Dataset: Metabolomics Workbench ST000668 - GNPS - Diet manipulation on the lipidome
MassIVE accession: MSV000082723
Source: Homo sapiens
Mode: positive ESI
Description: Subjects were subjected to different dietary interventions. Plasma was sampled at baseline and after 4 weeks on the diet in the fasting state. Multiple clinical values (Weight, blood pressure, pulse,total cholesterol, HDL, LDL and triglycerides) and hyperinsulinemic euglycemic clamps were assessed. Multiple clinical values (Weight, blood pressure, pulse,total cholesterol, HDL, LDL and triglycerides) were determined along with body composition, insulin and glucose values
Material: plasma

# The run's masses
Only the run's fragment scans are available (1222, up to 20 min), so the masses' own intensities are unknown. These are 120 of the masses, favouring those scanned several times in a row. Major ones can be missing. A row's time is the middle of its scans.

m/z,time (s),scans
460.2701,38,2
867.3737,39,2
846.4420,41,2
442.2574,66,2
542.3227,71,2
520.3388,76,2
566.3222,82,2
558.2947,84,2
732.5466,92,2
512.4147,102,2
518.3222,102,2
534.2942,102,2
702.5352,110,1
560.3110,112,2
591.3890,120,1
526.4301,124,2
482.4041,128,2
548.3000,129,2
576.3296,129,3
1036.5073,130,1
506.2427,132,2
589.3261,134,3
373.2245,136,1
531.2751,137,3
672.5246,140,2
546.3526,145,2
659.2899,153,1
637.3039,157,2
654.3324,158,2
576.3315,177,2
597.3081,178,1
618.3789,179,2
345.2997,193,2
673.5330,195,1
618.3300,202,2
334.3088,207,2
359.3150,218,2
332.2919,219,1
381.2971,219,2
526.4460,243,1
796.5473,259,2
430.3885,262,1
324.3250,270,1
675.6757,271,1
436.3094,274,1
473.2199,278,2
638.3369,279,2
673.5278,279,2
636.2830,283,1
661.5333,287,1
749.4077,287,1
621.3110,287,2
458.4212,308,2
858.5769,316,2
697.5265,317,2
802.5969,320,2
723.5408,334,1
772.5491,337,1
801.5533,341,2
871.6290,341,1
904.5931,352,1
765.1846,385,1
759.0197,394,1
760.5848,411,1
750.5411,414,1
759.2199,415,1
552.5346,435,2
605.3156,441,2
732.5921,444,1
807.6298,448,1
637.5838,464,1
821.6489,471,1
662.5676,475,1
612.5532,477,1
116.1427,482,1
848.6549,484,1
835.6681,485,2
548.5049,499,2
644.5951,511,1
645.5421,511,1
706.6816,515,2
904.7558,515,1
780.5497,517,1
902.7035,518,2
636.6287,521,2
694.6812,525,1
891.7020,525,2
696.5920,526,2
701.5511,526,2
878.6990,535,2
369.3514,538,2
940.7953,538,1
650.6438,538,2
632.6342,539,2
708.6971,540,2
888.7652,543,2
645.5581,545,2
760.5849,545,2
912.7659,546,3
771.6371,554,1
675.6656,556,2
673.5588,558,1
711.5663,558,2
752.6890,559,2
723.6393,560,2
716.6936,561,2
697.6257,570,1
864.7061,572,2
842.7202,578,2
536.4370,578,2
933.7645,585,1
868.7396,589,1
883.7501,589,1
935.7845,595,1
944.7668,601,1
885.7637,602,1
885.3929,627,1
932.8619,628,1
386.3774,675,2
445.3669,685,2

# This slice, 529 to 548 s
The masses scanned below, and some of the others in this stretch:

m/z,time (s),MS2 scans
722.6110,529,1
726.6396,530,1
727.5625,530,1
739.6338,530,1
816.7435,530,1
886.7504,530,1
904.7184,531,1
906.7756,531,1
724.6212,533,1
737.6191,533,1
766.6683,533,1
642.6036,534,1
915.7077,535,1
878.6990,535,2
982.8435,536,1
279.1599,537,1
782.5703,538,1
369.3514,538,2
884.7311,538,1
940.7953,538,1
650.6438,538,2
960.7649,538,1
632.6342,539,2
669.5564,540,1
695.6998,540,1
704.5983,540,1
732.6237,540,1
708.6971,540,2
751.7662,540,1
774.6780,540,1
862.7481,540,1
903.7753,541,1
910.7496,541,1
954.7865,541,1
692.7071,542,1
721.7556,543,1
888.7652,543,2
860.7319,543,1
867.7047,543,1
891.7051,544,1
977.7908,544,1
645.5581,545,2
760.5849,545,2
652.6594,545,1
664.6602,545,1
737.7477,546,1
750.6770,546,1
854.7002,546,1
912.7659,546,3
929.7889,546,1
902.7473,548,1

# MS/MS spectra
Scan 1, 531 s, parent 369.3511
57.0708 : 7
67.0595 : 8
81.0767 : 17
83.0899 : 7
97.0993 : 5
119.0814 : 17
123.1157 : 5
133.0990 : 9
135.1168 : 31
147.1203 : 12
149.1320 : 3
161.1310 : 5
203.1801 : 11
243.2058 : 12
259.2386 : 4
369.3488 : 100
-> Small ions: 149.1320 C11H17+, 135.1168 C10H15+, 119.0814 C4H11N2O2+.

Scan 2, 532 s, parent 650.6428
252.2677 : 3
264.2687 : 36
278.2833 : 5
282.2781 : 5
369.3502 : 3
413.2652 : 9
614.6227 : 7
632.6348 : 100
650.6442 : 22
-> Lipid: Cer 18:1;O2/24:0 (C42H83NO3, [M+H]+).
Peaks: 264.2687 = C18H34N+ | 278.2833 = C19H36N+ | 282.2781 = C18H36NO+ | 614.6227 = C42H80NO+ | 632.6348 = C42H82NO2+ | 650.6442 = C42H84NO3+ precursor

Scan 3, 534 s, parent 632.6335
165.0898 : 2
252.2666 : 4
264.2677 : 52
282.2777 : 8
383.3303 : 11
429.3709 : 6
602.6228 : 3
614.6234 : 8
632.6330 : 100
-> Comes out with scan 2, and the two masses fit one molecule, C42H83NO3, as [M+H]+ there and [M+H-H2O]+ here. So this ion is probably C42H82NO2+.
Peaks: 264.2677 = C18H34N+ | 282.2777 = C18H36NO+ | 602.6228 = C41H80NO+ | 614.6234 = C42H80NO+ | 632.6330 = C42H82NO2+ precursor

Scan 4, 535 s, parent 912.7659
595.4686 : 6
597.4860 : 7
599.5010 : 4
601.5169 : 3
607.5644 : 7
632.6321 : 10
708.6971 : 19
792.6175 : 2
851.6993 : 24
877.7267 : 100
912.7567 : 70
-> Neutral losses: H2O + NH3 to 877.7267. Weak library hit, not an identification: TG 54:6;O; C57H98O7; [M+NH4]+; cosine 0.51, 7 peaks.

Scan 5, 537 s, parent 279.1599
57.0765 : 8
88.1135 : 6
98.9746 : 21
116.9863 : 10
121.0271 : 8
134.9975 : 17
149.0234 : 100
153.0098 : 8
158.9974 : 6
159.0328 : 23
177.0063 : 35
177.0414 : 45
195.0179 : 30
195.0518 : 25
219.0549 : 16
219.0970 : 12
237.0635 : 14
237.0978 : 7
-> Likely formula C16H22O4 ([M+H]+, ion C16H23O4+). Much of the strong signal is not assigned to this ion.

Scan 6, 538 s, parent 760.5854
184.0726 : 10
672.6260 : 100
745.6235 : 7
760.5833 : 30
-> Best ion formula, uncertain: C42H83NO8P+. A better scan would help confirm this. Much of the strong signal is not assigned to this ion.

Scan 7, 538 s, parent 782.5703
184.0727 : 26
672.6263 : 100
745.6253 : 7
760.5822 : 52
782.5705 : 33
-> Best ion formula, uncertain: C44H81NO8P+. Much of the strong signal is not assigned to this ion.

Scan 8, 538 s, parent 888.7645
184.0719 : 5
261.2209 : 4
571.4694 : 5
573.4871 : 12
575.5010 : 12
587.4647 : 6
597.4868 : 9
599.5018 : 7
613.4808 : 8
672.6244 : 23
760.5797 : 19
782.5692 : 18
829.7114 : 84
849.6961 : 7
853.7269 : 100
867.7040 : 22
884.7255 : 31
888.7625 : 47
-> Ion formula C55H102NO7+; adduct and structure open. (p = 0.95). Likely class: Glycerolipids. A better scan would help confirm this.
Peaks: 261.2209 = C18H29O+ | 571.4694 = C37H63O4+ | 573.4871 = C37H65O4+ | 575.5010 = C37H67O4+ | 587.4647 = C37H63O5+ | 599.5018 = C39H67O4+ | 829.7114 = C52H95NO6+• | 853.7269 = C55H97O6+ | 888.7625 = C55H102NO7+ precursor

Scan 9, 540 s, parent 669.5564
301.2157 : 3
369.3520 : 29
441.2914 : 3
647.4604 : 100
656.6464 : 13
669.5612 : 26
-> Best ion formula, uncertain: C47H73O2+. A better scan would help confirm this. Much of the strong signal is not assigned to this ion.

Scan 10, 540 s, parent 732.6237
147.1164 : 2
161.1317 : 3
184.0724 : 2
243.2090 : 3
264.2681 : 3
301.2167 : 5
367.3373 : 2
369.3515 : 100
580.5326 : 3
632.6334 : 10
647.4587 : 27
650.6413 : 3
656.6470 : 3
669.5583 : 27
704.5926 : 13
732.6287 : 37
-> Neutral losses: C2H4 to 704.5926. Tentative formulas, best first: C42H87NO6P+, score 0.61. The first would be C42H86NO6P as [M+H]+. If C42H87NO6P+: assigned product ions: 704.5926 C40H83NO6P+, 669.5583 C40H78O5P+, 632.6334 C42H82NO2+, 369.3515 C27H45+, 301.2167 C20H29O2+.

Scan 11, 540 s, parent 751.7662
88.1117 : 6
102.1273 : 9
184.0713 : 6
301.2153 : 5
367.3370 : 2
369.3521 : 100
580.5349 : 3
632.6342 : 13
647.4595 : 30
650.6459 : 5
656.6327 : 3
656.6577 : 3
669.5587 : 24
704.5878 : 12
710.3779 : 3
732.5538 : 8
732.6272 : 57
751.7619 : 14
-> Small ions: 102.1273 C6H16N+, 88.1117 C5H14N+.

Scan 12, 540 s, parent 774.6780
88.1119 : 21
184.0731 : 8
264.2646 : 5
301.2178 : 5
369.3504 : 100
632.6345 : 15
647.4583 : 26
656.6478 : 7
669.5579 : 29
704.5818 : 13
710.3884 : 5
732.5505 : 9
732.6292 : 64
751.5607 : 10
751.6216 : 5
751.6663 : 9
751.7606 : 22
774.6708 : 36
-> Neutral losses: C3H6 to 732.6292. Small ions: 88.1119 C5H14N+.

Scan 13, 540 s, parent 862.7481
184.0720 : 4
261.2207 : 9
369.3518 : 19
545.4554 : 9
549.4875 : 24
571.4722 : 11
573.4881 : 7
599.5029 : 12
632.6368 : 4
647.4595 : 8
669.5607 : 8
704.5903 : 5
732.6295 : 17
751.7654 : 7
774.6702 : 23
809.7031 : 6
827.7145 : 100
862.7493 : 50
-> Likely formula C53H96O7 ([M+NH4]+, ion C53H100NO7+). (p = 0.89).
Peaks: 261.2207 = C18H29O+ | 369.3518 = C27H45+ | 545.4554 = C35H61O4+ | 549.4875 = C35H65O4+ | 573.4881 = C37H65O4+ | 732.6295 = C46H84O6+• | 774.6702 = C49H90O6+• | 809.7031 = C53H93O5+ | 827.7145 = C53H95O6+ | 862.7493 = C53H100NO7+ precursor

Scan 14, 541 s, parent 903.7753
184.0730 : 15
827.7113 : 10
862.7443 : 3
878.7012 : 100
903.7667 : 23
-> Best ion formula, uncertain: C55H103N2O7+. This ion alone may not settle the call. Much of the strong signal is not assigned to this ion.

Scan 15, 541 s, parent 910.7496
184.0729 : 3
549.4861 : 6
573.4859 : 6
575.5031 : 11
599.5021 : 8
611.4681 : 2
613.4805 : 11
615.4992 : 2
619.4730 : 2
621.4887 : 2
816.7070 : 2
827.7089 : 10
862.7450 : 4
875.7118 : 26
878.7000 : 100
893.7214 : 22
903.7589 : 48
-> Likely formula C57H96O7 ([M+NH4]+, ion C57H100NO7+). (p = 0.88). Likely class: Glycerolipids. A better scan would help confirm this.
Peaks: 549.4861 = C35H65O4+ | 573.4859 = C37H65O4+ | 575.5031 = C37H67O4+ | 599.5021 = C39H67O4+ | 613.4805 = C39H65O5+ | 827.7089 = C53H95O6+ | 875.7118 = C57H95O6+ | 878.7000 = C56H94O7+• | 893.7214 = C57H97O7+

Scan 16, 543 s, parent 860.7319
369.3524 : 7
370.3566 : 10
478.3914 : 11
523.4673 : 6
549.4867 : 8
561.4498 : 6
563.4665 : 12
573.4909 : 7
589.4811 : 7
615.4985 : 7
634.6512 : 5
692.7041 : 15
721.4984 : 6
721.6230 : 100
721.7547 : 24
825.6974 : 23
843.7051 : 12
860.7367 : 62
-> Best ion formula, uncertain: C53H98NO7+. A better scan would help confirm this. (p = 0.85).
Peaks: 369.3524 = C27H45+ | 478.3914 = C29H52NO4+ | 549.4867 = C35H65O4+ | 561.4498 = C35H61O5+ | 563.4665 = C35H63O5+ | 573.4909 = C37H65O4+ | 589.4811 = C37H65O5+ | 615.4985 = C39H67O5+ | 634.6512 = C42H84NO2+ | 721.6230 = C44H83NO6+• | 825.6974 = C53H93O6+ | 843.7051 = C53H95O7+ | 860.7367 = C53H98NO7+ precursor

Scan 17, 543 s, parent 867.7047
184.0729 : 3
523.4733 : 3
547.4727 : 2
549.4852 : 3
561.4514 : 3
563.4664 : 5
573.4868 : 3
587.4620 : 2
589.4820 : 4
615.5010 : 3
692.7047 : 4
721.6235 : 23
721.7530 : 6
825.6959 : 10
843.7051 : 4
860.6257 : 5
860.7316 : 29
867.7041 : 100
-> Comes out with scan 13, and the two masses fit one molecule, C53H96O7, as [M+NH4]+ there and [M+Na]+ here. That would make the ion C53H96NaO7+.
Peaks: 523.4733 = C33H63O4+ | 587.4620 = C35H64NaO5+ | 615.5010 = C39H67O5+ | 867.7041 = C53H96NaO7+ precursor

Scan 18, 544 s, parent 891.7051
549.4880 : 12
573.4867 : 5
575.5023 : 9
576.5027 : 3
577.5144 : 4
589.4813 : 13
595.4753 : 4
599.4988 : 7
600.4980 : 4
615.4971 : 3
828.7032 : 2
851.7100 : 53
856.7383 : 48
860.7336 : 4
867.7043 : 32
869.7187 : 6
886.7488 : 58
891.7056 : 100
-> Best ion formula, uncertain: C55H96NaO7+. This ion alone may not settle the call.

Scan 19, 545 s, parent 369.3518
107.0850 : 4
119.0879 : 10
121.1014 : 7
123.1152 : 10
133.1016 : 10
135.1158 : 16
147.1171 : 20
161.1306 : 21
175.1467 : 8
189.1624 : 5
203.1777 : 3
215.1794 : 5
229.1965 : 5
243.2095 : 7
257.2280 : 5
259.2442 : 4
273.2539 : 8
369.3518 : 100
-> Ion formula C27H45+; adduct and structure open. A better scan would help confirm this.

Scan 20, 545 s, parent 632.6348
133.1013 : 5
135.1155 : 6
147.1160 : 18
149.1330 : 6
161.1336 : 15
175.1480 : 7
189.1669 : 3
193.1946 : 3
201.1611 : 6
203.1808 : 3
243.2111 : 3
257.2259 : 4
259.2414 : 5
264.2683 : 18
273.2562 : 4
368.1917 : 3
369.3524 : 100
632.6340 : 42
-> This mass peaks at the same time as that of scan 2, and the two masses fit one molecule, C42H83NO3, as [M+H]+ there and [M+H-H2O]+ here. The ion is then C42H82NO2+.

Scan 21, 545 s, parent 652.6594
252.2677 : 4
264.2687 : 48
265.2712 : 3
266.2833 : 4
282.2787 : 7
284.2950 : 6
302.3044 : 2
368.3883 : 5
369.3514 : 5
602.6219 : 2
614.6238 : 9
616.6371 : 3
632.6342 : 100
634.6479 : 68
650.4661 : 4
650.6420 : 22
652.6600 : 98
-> Ion formula C42H86NO3+; adduct and structure open.

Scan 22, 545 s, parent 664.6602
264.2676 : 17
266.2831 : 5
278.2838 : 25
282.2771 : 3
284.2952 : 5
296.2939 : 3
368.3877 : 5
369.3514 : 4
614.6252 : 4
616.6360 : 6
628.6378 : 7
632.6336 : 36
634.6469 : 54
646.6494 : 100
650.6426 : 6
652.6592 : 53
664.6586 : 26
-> Likely formula C43H85NO3 ([M+H]+, ion C43H86NO3+). (p = 0.98). Likely class: Sphingolipids.
Peaks: 264.2676 = C18H34N+ | 266.2831 = C18H36N+ | 278.2838 = C19H36N+ | 284.2952 = C18H38NO+ | 368.3877 = C24H50NO+ | 616.6360 = C42H82NO+ | 628.6378 = C43H82NO+ | 632.6336 = C42H82NO2+ | 634.6469 = C42H84NO2+ | 646.6494 = C43H84NO2+ | 650.6426 = C42H84NO3+ | 664.6586 = C43H86NO3+ precursor

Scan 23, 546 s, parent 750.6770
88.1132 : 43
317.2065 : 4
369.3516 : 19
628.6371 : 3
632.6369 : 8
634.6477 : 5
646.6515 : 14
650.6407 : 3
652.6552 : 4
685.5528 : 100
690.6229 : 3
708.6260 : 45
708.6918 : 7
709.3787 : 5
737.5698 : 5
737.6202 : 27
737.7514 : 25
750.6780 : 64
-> Best ion formula, uncertain: C50H88NO3+.

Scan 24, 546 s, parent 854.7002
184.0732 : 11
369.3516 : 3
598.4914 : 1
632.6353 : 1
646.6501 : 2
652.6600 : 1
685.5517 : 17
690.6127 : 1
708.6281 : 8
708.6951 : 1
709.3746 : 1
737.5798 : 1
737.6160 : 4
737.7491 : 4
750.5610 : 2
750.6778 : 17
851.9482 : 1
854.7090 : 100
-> Lipid: PC O-42:3 (C50H96NO7P, [M+H]+).
Peaks: 184.0732 = C5H15NO4P+ | 369.3516 = C27H45+ | 632.6353 = C42H82NO2+ | 646.6501 = C43H84NO2+ | 652.6600 = C42H86NO3+ | 685.5517 = C40H78O6P+ | 750.6778 = C50H88NO3+ | 854.7090 = C50H97NO7P+ precursor

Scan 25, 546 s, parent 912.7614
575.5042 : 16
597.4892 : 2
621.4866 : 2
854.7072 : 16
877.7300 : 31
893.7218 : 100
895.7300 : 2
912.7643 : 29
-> Ion formula C57H102NO7+; adduct and structure open. A better scan would help confirm this. Much of the strong signal is not assigned to this ion.

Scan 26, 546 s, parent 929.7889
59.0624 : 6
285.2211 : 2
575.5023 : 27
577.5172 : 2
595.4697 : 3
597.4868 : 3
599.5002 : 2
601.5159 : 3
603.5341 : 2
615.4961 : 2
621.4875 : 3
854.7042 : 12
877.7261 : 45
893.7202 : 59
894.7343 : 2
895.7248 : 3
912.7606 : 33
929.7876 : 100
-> Ion formula C57H105N2O7+; adduct and structure open. This ion alone may not settle the call.

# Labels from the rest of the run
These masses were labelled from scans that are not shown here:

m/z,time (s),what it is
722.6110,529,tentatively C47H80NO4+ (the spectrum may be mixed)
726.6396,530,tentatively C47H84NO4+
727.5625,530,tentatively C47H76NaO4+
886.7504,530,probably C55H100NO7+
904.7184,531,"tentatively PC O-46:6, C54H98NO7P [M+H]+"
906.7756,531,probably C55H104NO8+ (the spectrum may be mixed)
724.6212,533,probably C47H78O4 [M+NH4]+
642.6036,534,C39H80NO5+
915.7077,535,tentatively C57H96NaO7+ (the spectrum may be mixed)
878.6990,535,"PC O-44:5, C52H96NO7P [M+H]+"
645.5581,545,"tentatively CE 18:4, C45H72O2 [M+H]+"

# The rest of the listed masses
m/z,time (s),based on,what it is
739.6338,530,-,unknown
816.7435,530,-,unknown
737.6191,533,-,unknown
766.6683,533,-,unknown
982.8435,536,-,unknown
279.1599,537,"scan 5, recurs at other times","probably C16H22O4 [M+H]+ (the spectrum may be mixed) (perhaps background, or a peak's tail)"
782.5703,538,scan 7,tentatively C44H81NO8P+ (the spectrum may be mixed)
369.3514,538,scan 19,probably C27H45+
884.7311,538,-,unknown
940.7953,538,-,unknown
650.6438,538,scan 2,"Cer 18:1;O2/24:0, C42H83NO3 [M+H]+"
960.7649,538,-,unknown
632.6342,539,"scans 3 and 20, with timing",probably [M+H-H2O]+ of the molecule that gives 650.6438 (Cer 18:1;O2/24:0)
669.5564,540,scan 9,tentatively C47H73O2+ (the spectrum may be mixed)
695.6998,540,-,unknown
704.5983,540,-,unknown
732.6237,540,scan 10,unknown
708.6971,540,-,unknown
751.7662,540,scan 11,unknown
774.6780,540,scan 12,unknown
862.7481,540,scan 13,probably C53H96O7 [M+NH4]+
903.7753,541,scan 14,tentatively C55H103N2O7+ (the spectrum may be mixed)
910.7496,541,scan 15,probably C57H96O7 [M+NH4]+
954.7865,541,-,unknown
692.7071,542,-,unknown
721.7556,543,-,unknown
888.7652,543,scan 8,probably C55H102NO7+
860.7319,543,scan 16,tentatively C53H98NO7+
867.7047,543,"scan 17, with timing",probably [M+Na]+ of the molecule that gives 862.7481 (C53H96O7)
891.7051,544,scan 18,tentatively C55H96NaO7+
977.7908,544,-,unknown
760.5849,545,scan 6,tentatively C42H83NO8P+ (the spectrum may be mixed)
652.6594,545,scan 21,probably C42H86NO3+
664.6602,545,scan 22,probably C43H85NO3 [M+H]+
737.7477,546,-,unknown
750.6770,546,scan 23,tentatively C50H88NO3+
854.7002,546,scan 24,"PC O-42:3, C50H96NO7P [M+H]+"
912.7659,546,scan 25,probably C57H102NO7+ (the spectrum may be mixed)
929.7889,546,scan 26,probably C57H105N2O7+
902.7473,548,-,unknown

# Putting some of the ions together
- At 538 s, 2 masses probably come from one molecule, Cer 18:1;O2/24:0 (C42H83NO3): 650.6438 [M+H]+ and 632.6342 [M+H-H2O]+.
- At 540 s, 2 masses probably come from one molecule, C53H96O7: 862.7481 [M+NH4]+ and 867.7047 [M+Na]+.